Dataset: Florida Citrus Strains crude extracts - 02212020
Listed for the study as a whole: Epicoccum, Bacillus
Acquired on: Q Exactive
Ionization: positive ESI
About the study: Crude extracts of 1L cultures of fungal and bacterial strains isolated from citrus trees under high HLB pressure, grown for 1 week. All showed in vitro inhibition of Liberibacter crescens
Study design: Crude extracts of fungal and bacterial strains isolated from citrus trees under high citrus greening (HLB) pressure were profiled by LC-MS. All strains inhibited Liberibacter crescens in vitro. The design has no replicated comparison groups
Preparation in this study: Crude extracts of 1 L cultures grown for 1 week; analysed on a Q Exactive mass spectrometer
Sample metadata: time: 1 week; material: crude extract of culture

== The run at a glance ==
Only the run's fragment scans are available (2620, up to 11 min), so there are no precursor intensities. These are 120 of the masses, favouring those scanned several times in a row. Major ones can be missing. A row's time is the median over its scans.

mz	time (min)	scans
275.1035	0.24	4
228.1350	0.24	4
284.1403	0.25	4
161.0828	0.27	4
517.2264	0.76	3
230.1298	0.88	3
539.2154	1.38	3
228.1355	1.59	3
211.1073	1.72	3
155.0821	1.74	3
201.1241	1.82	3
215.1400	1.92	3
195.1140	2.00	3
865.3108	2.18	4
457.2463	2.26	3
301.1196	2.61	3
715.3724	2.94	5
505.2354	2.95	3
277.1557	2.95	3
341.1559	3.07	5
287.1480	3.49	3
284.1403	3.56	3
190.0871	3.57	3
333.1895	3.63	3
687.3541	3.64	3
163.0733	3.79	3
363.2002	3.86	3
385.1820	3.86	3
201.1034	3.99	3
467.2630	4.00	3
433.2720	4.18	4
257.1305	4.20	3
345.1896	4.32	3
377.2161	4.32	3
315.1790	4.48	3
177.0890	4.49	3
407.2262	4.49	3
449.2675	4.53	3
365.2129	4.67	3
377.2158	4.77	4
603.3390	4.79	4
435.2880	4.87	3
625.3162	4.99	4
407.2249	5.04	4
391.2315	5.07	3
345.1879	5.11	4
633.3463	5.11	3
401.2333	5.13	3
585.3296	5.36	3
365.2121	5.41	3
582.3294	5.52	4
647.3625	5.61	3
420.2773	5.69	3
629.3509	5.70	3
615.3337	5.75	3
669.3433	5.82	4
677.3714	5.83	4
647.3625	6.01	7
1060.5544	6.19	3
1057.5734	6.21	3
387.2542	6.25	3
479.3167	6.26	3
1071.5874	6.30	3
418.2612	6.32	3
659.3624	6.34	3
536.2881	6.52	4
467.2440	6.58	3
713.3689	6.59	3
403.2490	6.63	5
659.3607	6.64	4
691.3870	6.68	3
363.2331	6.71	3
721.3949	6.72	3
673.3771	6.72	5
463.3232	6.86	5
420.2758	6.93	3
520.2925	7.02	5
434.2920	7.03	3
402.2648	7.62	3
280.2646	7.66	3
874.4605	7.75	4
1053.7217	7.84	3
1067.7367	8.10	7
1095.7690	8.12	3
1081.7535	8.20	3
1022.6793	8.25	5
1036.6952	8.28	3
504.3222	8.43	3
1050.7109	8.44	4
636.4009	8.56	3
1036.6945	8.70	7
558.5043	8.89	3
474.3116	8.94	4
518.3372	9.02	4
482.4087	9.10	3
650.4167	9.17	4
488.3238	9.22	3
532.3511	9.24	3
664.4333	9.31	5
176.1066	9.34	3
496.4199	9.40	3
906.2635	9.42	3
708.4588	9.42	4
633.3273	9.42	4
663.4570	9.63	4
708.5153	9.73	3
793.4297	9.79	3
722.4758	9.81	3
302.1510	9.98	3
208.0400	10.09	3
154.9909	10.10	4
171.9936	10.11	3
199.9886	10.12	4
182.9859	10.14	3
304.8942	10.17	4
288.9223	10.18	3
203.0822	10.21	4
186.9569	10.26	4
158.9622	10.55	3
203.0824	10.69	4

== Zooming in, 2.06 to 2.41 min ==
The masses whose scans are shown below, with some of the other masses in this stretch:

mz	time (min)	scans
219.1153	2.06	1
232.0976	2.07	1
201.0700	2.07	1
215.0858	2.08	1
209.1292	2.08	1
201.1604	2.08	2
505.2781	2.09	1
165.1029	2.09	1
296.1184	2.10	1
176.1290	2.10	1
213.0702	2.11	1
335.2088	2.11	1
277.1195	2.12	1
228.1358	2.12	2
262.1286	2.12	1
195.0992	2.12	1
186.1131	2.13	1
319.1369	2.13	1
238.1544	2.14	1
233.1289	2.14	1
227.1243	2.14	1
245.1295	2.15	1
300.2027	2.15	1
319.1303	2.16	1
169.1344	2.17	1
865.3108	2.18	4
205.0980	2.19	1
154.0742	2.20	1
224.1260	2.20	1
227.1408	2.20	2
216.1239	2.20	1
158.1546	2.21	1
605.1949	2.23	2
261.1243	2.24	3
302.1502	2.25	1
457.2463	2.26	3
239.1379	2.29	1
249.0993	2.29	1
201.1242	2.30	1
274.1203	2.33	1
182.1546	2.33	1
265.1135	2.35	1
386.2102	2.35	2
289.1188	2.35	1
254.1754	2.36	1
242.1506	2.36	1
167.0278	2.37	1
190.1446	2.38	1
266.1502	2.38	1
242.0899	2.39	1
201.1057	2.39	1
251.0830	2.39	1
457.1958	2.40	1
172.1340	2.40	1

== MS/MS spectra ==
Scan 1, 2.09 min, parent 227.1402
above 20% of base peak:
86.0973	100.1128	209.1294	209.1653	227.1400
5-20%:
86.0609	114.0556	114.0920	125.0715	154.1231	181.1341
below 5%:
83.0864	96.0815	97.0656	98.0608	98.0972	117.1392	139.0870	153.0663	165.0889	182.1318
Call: Likely formula C11H18N2O3 ([M+H]+, ion C11H19N2O3+). (p = 0.93). Class: Carboxylic acids and derivatives.
Peaks:
227.1400: C11H19N2O3+ (precursor)
209.1294: C11H17N2O2+ loss of H2O
181.1341: C10H17N2O+ loss of CH2O2
154.1231: C9H16NO+ loss of C2H3NO2
153.0663: C7H9N2O2+ loss of C4H10O
125.0715: C6H9N2O+ loss of C5H10O2
114.0920: C6H12NO+ loss of C5H7NO2
114.0556: C5H8NO2+ loss of C6H11NO
100.1128: C6H14N+ loss of C5H5NO3
98.0608: C5H8NO+ loss of C6H11NO2
86.0973: C5H12N+ loss of C6H7NO3
86.0609: C4H8NO+ loss of C7H11NO2

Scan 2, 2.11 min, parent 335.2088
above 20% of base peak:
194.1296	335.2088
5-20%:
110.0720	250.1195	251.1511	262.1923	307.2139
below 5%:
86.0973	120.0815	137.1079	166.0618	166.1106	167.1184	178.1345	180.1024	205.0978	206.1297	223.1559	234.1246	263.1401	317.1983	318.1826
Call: Composition C17H27N4O3+; not identified further. (p = 0.94).
Peaks:
335.2088: C17H27N4O3+ (precursor)
318.1826: C17H24N3O3+ loss of NH3
317.1983: C17H25N4O2+ loss of H2O
307.2139: C16H27N4O2+ loss of CO
263.1401: C14H19N2O3+ loss of C3H8N2
262.1923: C15H24N3O+ loss of C2H3NO2
251.1511: C12H19N4O2+ loss of C5H8O
250.1195: C12H16N3O3+ loss of C5H11N
234.1246: C12H16N3O2+ loss of C5H11NO
223.1559: C11H19N4O+ loss of C6H8O2
206.1297: C11H16N3O+ loss of C6H11NO2
205.0978: C11H13N2O2+ loss of C6H14N2O
194.1296: C10H16N3O+ loss of C7H11NO2
180.1024: C10H14NO2+ loss of C7H13N3O
178.1345: C10H16N3+ loss of C7H11NO3
167.1184: C9H15N2O+ loss of C8H12N2O2
166.0618: C7H8N3O2+ loss of C10H19NO
137.1079: C8H13N2+ loss of C9H14N2O3
120.0815: C8H10N+
110.0720: C5H8N3+
86.0973: C5H12N+

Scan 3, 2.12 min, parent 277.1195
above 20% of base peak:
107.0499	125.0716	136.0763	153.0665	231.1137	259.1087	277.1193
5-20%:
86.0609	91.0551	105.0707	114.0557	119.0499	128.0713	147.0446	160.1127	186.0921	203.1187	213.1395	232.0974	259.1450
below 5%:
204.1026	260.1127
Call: Likely formula C14H16N2O4 ([M+H]+, ion C14H17N2O4+). (p = 0.97).
Peaks:
277.1193: C14H17N2O4+ (precursor)
259.1087: C14H15N2O3+ loss of H2O
232.0974: C13H14NO3+ loss of CH3NO
231.1137: C13H15N2O2+ loss of CH2O2
204.1026: C12H14NO2+ loss of C2H3NO2
203.1187: C12H15N2O+ loss of C2H2O3
186.0921: C12H12NO+ loss of C2H5NO3
160.1127: C11H14N+ loss of C3H3NO4
153.0665: C7H9N2O2+ loss of C7H8O2
147.0446: C9H7O2+ loss of C5H10N2O2
136.0763: C8H10NO+ loss of C6H7NO3
128.0713: C6H10NO2+ loss of C8H7NO2
125.0716: C6H9N2O+ loss of C8H8O3
119.0499: C8H7O+ loss of C6H10N2O3
114.0557: C5H8NO2+ loss of C9H9NO2
107.0499: C7H7O+ loss of C7H10N2O3
105.0707: C8H9+ loss of C6H8N2O4
91.0551: C7H7+ loss of C7H10N2O4
86.0609: C4H8NO+ loss of C10H9NO3

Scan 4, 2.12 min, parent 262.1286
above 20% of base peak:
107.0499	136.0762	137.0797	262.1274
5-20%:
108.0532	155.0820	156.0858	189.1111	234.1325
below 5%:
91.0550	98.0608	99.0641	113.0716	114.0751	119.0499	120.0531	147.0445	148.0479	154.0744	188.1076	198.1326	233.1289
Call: Ion formula probably C14H17N2O3+. The selected precursor is its M+1 isotope peak. (p = 0.88)

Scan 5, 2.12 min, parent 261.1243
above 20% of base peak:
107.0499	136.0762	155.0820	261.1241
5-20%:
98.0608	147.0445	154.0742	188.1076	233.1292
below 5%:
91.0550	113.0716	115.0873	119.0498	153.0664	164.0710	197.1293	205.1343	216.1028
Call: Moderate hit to cyclo(tyrosyl-prolyl), O=C1NC(Cc2ccc(O)cc2)C(=O)N2CCCC12; C14H16N2O3 as [M+H]+. The formula is firmer than the structure.
Peaks:
261.1241: C14H17N2O3+ (precursor)
233.1292: C13H17N2O2+ loss of CO
188.1076: C12H14NO+ loss of C2H3NO2
155.0820: C7H11N2O2+ loss of C7H6O
147.0445: C9H7O2+ loss of C5H10N2O
136.0762: C8H10NO+ loss of C6H7NO2
119.0498: C8H7O+ loss of C6H10N2O2
113.0716: C5H9N2O+ loss of C9H8O2
107.0499: C7H7O+ loss of C7H10N2O2
98.0608: C5H8NO+ loss of C9H9NO2

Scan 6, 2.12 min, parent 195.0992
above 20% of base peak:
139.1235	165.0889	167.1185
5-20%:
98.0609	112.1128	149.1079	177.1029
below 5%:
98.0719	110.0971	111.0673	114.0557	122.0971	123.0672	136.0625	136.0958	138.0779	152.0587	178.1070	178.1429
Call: Neutral losses: CH2O to 165.0889. Low-mass fragments fit 149.1079 C9H13N2+. No confident formula. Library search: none.

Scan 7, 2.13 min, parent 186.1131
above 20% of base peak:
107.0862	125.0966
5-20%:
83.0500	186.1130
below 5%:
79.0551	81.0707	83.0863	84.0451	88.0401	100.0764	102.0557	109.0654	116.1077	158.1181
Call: Composition C9H16NO3+; not identified further. (p = 1.00).
Peaks:
186.1130: C9H16NO3+ (precursor)
125.0966: C8H13O+ loss of CH3NO2
107.0862: C8H11+ loss of CH5NO3
83.0500: C5H7O+ loss of C4H9NO2

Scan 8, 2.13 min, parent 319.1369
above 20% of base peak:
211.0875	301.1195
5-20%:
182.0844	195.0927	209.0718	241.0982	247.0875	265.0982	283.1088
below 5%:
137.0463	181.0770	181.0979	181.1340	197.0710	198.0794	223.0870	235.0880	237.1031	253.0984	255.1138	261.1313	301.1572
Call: Reads as metal adduct ion. (p = 0.55)

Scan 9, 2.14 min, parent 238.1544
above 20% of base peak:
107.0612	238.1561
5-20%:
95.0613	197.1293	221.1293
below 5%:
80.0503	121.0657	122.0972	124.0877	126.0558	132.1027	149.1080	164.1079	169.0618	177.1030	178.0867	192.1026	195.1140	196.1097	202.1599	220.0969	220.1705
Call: Low-mass fragments fit 107.0612 C6H7N2+, 95.0613 C5H7N2+. No confident formula. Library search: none.

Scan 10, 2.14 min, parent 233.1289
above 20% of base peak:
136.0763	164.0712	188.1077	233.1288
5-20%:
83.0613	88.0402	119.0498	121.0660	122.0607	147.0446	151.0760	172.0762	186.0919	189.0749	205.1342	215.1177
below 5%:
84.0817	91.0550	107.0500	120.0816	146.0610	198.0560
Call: Ion formula probably C13H17N2O2+. (p = 0.82).
Peaks:
233.1288: C13H17N2O2+ (precursor)
205.1342: C12H17N2O+ loss of CO
188.1077: C12H14NO+ loss of CH3NO
186.0919: C12H12NO+ loss of CH5NO
172.0762: C11H10NO+ loss of C2H7NO
164.0712: C9H10NO2+ loss of C4H7N
151.0760: C9H11O2+ loss of C4H6N2
147.0446: C9H7O2+ loss of C4H10N2
136.0763: C8H10NO+ loss of C5H7NO
122.0607: C7H8NO+ loss of C6H9NO
121.0660: C8H9O+ loss of C5H8N2O
119.0498: C8H7O+ loss of C5H10N2O
91.0550: C7H7+ loss of C6H10N2O2
88.0402: C3H6NO2+ loss of C10H11N
84.0817: C5H10N+ loss of C8H7NO2
83.0613: C4H7N2+ loss of C9H10O2

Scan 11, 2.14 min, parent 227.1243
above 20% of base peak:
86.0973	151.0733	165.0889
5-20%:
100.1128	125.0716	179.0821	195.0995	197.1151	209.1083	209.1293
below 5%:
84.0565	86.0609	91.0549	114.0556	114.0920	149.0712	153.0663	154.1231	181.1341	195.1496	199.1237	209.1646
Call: No confident formula. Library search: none.

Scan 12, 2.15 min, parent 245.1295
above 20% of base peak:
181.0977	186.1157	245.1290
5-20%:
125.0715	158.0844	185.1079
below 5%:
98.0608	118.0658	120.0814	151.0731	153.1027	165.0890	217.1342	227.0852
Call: Composition C14H17N2O2+; not identified further. (p = 1.00). Class: Carboxylic acids and derivatives.
Peaks:
245.1290: C14H17N2O2+ (precursor)
186.1157: C12H14N2+•
185.1079: C12H13N2+ loss of C2H4O2
181.0977: C9H13N2O2+ loss of C5H4
158.0844: C10H10N2+•
125.0715: C6H9N2O+ loss of C8H8O
120.0814: C8H10N+ loss of C6H7NO2

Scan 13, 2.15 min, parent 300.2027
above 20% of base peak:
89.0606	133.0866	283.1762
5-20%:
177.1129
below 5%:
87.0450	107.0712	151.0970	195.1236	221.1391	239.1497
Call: Hexaethylene glycol, OCCOCCOCCOCCOCCOCCO; C12H26O7, [M+NH4]+. No standard was run. (p = 0.95).
Peaks:
283.1762: C12H27O7+ loss of NH3
133.0866: C6H13O3+ (*CCOCCOCCO)
89.0606: C4H9O2+ (*CCOCCO)
Ranked candidates for C12H26O7 [M+NH4]+:
Hexaethylene glycol, OCCOCCOCCOCCOCCOCCO 0.95
something else 0.05

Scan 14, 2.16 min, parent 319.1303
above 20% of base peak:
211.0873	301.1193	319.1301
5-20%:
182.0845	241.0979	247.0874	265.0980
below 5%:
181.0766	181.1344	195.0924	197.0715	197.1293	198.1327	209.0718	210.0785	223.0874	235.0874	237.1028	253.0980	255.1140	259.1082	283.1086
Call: Likely formula C16H18N2O5 ([M+H]+, ion C16H19N2O5+). (p = 0.99).
Peaks:
319.1301: C16H19N2O5+ (precursor)
301.1193: C16H17N2O4+ loss of H2O
283.1086: C16H15N2O3+ loss of 2 H2O
265.0980: C16H13N2O2+ loss of 3 H2O
247.0874: C16H11N2O+
241.0979: C14H13N2O2+ loss of C2H6O3
223.0874: C14H11N2O+
211.0873: C13H11N2O+ loss of C3H8O4
209.0718: C13H9N2O+
195.0924: C13H11N2+ loss of C3H8O5
Ranked candidates for C16H18N2O5 [M+H]+:
1-(1H-perimidin-2-yl)pentane-1,2,3,4,5-pentol, OCC(O)C(O)C(O)C(O)C1=Nc2cccc3cccc(c23)N1 0.16
1-(9H-pyrido[3,4-b]indol-1-yl)pentane-1,2,3,4,5-pentol, OCC(O)C(O)C(O)C(O)c1nccc2c1[nH]c1ccccc12 (in silico) 0.13
1-(1H-benzo[f]benzimidazol-2-yl)pentane-1,2,3,4,5-pentol, OCC(O)C(O)C(O)C(O)c1nc2cc3ccccc3cc2[nH]1 0.13
OCc1cc2c([nH]c3ccccc32)c(C(O)C(O)C(O)CO)n1 0.06
something else 0.52

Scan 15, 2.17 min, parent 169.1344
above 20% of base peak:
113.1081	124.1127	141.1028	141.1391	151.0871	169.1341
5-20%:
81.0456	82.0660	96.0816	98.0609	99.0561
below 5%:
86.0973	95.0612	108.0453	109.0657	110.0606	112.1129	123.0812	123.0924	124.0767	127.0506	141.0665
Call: Likely formula C9H16N2O ([M+H]+, ion C9H17N2O+). (p = 0.85).
Peaks:
169.1341: C9H17N2O+ (precursor)
141.1391: C8H17N2+ loss of CO
141.1028: C7H13N2O+ loss of C2H4
124.1127: C8H14N+ loss of CH3NO
113.1081: C6H13N2+ loss of C3H4O
99.0561: C4H7N2O+ loss of C5H10
98.0609: C5H8NO+ loss of C4H9N
96.0816: C6H10N+ loss of C3H7NO
82.0660: C5H8N+ loss of C4H9NO
81.0456: C4H5N2+ loss of C5H12O

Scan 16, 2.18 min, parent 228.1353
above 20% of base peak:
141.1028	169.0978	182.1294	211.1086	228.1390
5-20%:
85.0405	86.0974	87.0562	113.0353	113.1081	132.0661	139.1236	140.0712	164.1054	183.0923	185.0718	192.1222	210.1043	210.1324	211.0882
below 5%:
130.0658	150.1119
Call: Likely formula C10H17N3O3 ([M+H]+, ion C10H18N3O3+). (p = 0.84).
Peaks:
211.1086: C10H15N2O3+ loss of NH3
182.1294: C9H16N3O+ loss of CH2O2
169.0978: C8H13N2O2+ loss of C2H5NO
141.1028: C7H13N2O+ loss of C3H5NO2
140.0712: C7H10NO2+ loss of C3H8N2O
139.1236: C8H15N2+ loss of C2H3NO3
132.0661: C5H10NO3+ loss of C5H8N2
130.0658: C9H8N+
113.1081: C6H13N2+ loss of C4H5NO3
113.0353: C4H5N2O2+ loss of C6H13NO
87.0562: C3H7N2O+ loss of C7H11NO2
86.0974: C5H12N+ loss of C5H6N2O3
85.0405: C3H5N2O+ loss of C7H13NO2

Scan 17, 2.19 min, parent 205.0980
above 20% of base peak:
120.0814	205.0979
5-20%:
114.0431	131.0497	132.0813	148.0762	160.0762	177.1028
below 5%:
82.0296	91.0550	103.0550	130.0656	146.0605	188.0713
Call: Composition C11H13N2O2+; not identified further. (p = 1.00). Class: Carboxylic acids and derivatives.
Peaks:
205.0979: C11H13N2O2+ (precursor)
177.1028: C10H13N2O+ loss of CO
160.0762: C10H10NO+ loss of CH3NO
148.0762: C9H10NO+ loss of C2H3NO
132.0813: C9H10N+ loss of C2H3NO2
131.0497: C9H7O+ loss of C2H6N2O
120.0814: C8H10N+ loss of C3H3NO2
91.0550: C7H7+ loss of C4H6N2O2

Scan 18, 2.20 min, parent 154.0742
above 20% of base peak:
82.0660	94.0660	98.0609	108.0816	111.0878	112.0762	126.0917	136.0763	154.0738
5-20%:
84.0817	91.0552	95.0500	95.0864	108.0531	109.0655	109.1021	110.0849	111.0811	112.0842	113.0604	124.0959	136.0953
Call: Neutral losses: CO2 to 110.0849. Low-mass fragments fit 113.0604 C6H9O2+, 112.0762 C6H10NO+, 109.0655 C7H9O+, 108.0816 C7H10N+, 98.0609 C5H8NO+, 95.0500 C6H7O+, 94.0660 C6H8N+, 84.0817 C5H10N+, 82.0660 C5H8N+. Commonly read as 84.0817 (lysine or pipecolate immonium), though other structures fit. No confident formula. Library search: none.

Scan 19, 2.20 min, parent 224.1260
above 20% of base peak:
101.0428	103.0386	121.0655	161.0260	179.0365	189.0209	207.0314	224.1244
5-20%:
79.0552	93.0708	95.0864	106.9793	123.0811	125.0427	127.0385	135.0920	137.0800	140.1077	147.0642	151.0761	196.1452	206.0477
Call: Low-mass fragments fit 140.1077 C8H14NO+, 95.0864 C7H11+. No confident formula. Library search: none.

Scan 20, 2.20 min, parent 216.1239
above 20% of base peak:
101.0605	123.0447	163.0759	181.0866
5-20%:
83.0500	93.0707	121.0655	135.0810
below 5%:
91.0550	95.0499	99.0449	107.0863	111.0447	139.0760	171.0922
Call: Likely formula C10H14O4 ([M+NH4]+, ion C10H18NO4+). (p = 0.99).
Peaks:
181.0866: C10H13O3+ loss of H2O + NH3
163.0759: C10H11O2+ loss of 2 H2O + NH3
135.0810: C9H11O+
123.0447: C7H7O2+
121.0655: C8H9O+
101.0605: C5H9O2+ loss of C5H9NO2
99.0449: C5H7O2+ loss of C5H11NO2
93.0707: C7H9+ loss of C3H9NO4
83.0500: C5H7O+ loss of C5H11NO3

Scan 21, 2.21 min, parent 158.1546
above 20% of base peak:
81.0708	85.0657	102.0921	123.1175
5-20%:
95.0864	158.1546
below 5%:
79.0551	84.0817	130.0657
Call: Likely formula C9H19NO ([M+H]+, ion C9H20NO+). (p = 0.74).
Peaks:
158.1546: C9H20NO+ (precursor)
123.1175: C9H15+ loss of H2O + NH3
102.0921: C5H12NO+ loss of C4H8
95.0864: C7H11+
85.0657: C5H9O+ loss of C4H11N
81.0708: C6H9+
Ranked candidates for C9H19NO [M+H]+:
2,2,6,6-Tetramethyl-4-piperidinol, CC1(C)CC(O)CC(C)(C)N1 0.46
3-amino-3,5,5-trimethylcyclohexan-1-ol, CC1(C)CC(O)CC(C)(N)C1 0.10
something else 0.44

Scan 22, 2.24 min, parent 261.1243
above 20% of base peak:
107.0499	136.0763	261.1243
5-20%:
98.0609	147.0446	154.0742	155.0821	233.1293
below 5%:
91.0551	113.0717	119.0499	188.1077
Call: Neutral formula C14H16N2O3 ([M+H]+); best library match cyclo(tyrosyl-prolyl), SMILES c1cc(O)ccc1CC1NC(=O)C2CCCN2C1=O.
Peaks:
261.1243: C14H17N2O3+ (precursor)
233.1293: C13H17N2O2+ loss of CO
188.1077: C12H14NO+ loss of C2H3NO2
155.0821: C7H11N2O2+ (*C1NC(=O)C2CCCN2C1=O)
147.0446: C9H7O2+ loss of C5H10N2O
136.0763: C8H10NO+ tyrosine immonium
119.0499: C8H7O+ loss of C6H10N2O2
113.0717: C5H9N2O+ loss of C9H8O2
107.0499: C7H7O+ hydroxybenzyl
98.0609: C5H8NO+ loss of C9H9NO2

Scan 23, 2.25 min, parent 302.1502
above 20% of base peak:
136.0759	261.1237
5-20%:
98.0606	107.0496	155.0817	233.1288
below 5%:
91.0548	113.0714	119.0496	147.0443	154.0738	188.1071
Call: Ion formula probably C16H20N3O3+. (p = 0.51).
Peaks:
261.1237: C14H17N2O3+ loss of C2H3N
233.1288: C13H17N2O2+ loss of C3H3NO
155.0817: C7H11N2O2+ loss of C9H9NO
136.0759: C8H10NO+ loss of C8H10N2O2
107.0496: C7H7O+ loss of C9H13N3O2
98.0606: C5H8NO+

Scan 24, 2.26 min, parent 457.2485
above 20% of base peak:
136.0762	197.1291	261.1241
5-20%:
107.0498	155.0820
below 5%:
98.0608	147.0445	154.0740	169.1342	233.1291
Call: [M+H]+ of C24H32N4O5; a weak lead is Mabetailiamide, CC(C)C1NC(=O)C2CCCN2C(=O)C(Cc2ccc(O)cc2)NC(=O)C2CCCN2C1=O or something close to it. (p = 0.59). Class: Carboxylic acids and derivatives.
Peaks:
261.1241: C14H17N2O3+ loss of C10H16N2O2
233.1291: C13H17N2O2+
197.1291: C10H17N2O2+
155.0820: C7H11N2O2+
136.0762: C8H10NO+
107.0498: C7H7O+

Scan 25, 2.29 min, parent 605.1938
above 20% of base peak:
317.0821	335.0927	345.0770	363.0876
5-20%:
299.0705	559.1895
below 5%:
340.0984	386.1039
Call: Ranked ion formulas (unconfirmed): C35H29N2O8+, score 0.52. The first would be C35H28N2O8 as [M+H]+. Assuming C35H29N2O8+: assigned ions: 559.1895 C34H27N2O6+, 363.0876 C21H15O6+, 345.0770 C21H13O5+, 335.0927 C20H15O5+, 317.0821 C20H13O4+, 299.0705 C20H11O3+. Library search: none.

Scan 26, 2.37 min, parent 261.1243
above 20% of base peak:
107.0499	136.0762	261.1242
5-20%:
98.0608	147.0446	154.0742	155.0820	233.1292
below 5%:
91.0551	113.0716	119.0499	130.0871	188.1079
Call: Putatively cyclo(tyrosyl-prolyl) (C14H16N2O3, [M+H]+): N12CCCC1C(=O)NC(Cc1ccc(O)cc1)C2=O.
Peaks:
261.1242: C14H17N2O3+ (precursor)
233.1292: C13H17N2O2+ loss of CO
188.1079: C12H14NO+ loss of C2H3NO2
155.0820: C7H11N2O2+ (*C1NC(=O)C2CCCN2C1=O)
147.0446: C9H7O2+ loss of C5H10N2O
136.0762: C8H10NO+ tyrosine immonium
119.0499: C8H7O+ loss of C6H10N2O2
113.0716: C5H9N2O+ loss of C9H8O2
107.0499: C7H7O+ hydroxybenzyl
98.0608: C5H8NO+ loss of C9H9NO2

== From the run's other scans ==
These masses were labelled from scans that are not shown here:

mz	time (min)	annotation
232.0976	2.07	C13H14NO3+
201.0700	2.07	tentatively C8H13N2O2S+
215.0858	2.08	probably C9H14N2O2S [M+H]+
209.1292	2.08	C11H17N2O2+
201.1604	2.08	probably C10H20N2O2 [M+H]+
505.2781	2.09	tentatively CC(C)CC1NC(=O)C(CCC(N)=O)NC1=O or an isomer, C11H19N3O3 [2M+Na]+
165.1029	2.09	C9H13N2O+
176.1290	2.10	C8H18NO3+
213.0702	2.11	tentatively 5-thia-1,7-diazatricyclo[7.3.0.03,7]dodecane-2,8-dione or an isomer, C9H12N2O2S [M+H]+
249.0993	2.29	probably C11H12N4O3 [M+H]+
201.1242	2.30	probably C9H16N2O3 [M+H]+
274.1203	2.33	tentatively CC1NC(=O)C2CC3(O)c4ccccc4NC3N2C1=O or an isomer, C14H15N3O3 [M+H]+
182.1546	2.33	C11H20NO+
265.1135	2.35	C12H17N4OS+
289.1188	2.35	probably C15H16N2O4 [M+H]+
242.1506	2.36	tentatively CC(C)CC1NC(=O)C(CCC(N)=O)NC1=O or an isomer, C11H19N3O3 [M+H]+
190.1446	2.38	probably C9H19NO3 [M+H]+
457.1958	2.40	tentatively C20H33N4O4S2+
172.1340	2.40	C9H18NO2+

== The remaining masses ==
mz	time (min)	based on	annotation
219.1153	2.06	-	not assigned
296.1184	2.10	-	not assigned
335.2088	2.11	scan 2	C17H27N4O3+
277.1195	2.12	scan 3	probably C14H16N2O4 [M+H]+
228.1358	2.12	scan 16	probably C10H17N3O3 [M+H]+
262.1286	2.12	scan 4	perhaps an isotope peak of C14H17N2O3+
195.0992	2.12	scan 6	not assigned
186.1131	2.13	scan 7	C9H16NO3+
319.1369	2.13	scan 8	probably a metal adduct ion
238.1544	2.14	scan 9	not assigned
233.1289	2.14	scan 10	tentatively C13H17N2O2+
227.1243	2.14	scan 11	not assigned
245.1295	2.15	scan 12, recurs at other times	C14H17N2O2+ (perhaps background, or a peak's tail)
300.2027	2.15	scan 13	Hexaethylene glycol, C12H26O7 [M+NH4]+, usually a lab contaminant
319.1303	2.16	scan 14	probably C16H18N2O5 [M+H]+
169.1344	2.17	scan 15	probably C9H16N2O [M+H]+
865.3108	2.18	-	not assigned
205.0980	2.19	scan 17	C11H13N2O2+
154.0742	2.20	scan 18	not assigned
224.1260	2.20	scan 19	not assigned
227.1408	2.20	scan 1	probably C11H18N2O3 [M+H]+
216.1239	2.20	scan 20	probably C10H14O4 [M+NH4]+
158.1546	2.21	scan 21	probably C9H19NO [M+H]+
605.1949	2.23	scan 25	not assigned
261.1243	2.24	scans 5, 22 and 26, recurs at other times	putatively cyclo(tyrosyl-prolyl), C14H16N2O3 [M+H]+ (perhaps background, or a peak's tail)
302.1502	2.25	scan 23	tentatively C16H20N3O3+
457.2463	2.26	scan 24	tentatively Mabetailiamide or an isomer, C24H32N4O5 [M+H]+
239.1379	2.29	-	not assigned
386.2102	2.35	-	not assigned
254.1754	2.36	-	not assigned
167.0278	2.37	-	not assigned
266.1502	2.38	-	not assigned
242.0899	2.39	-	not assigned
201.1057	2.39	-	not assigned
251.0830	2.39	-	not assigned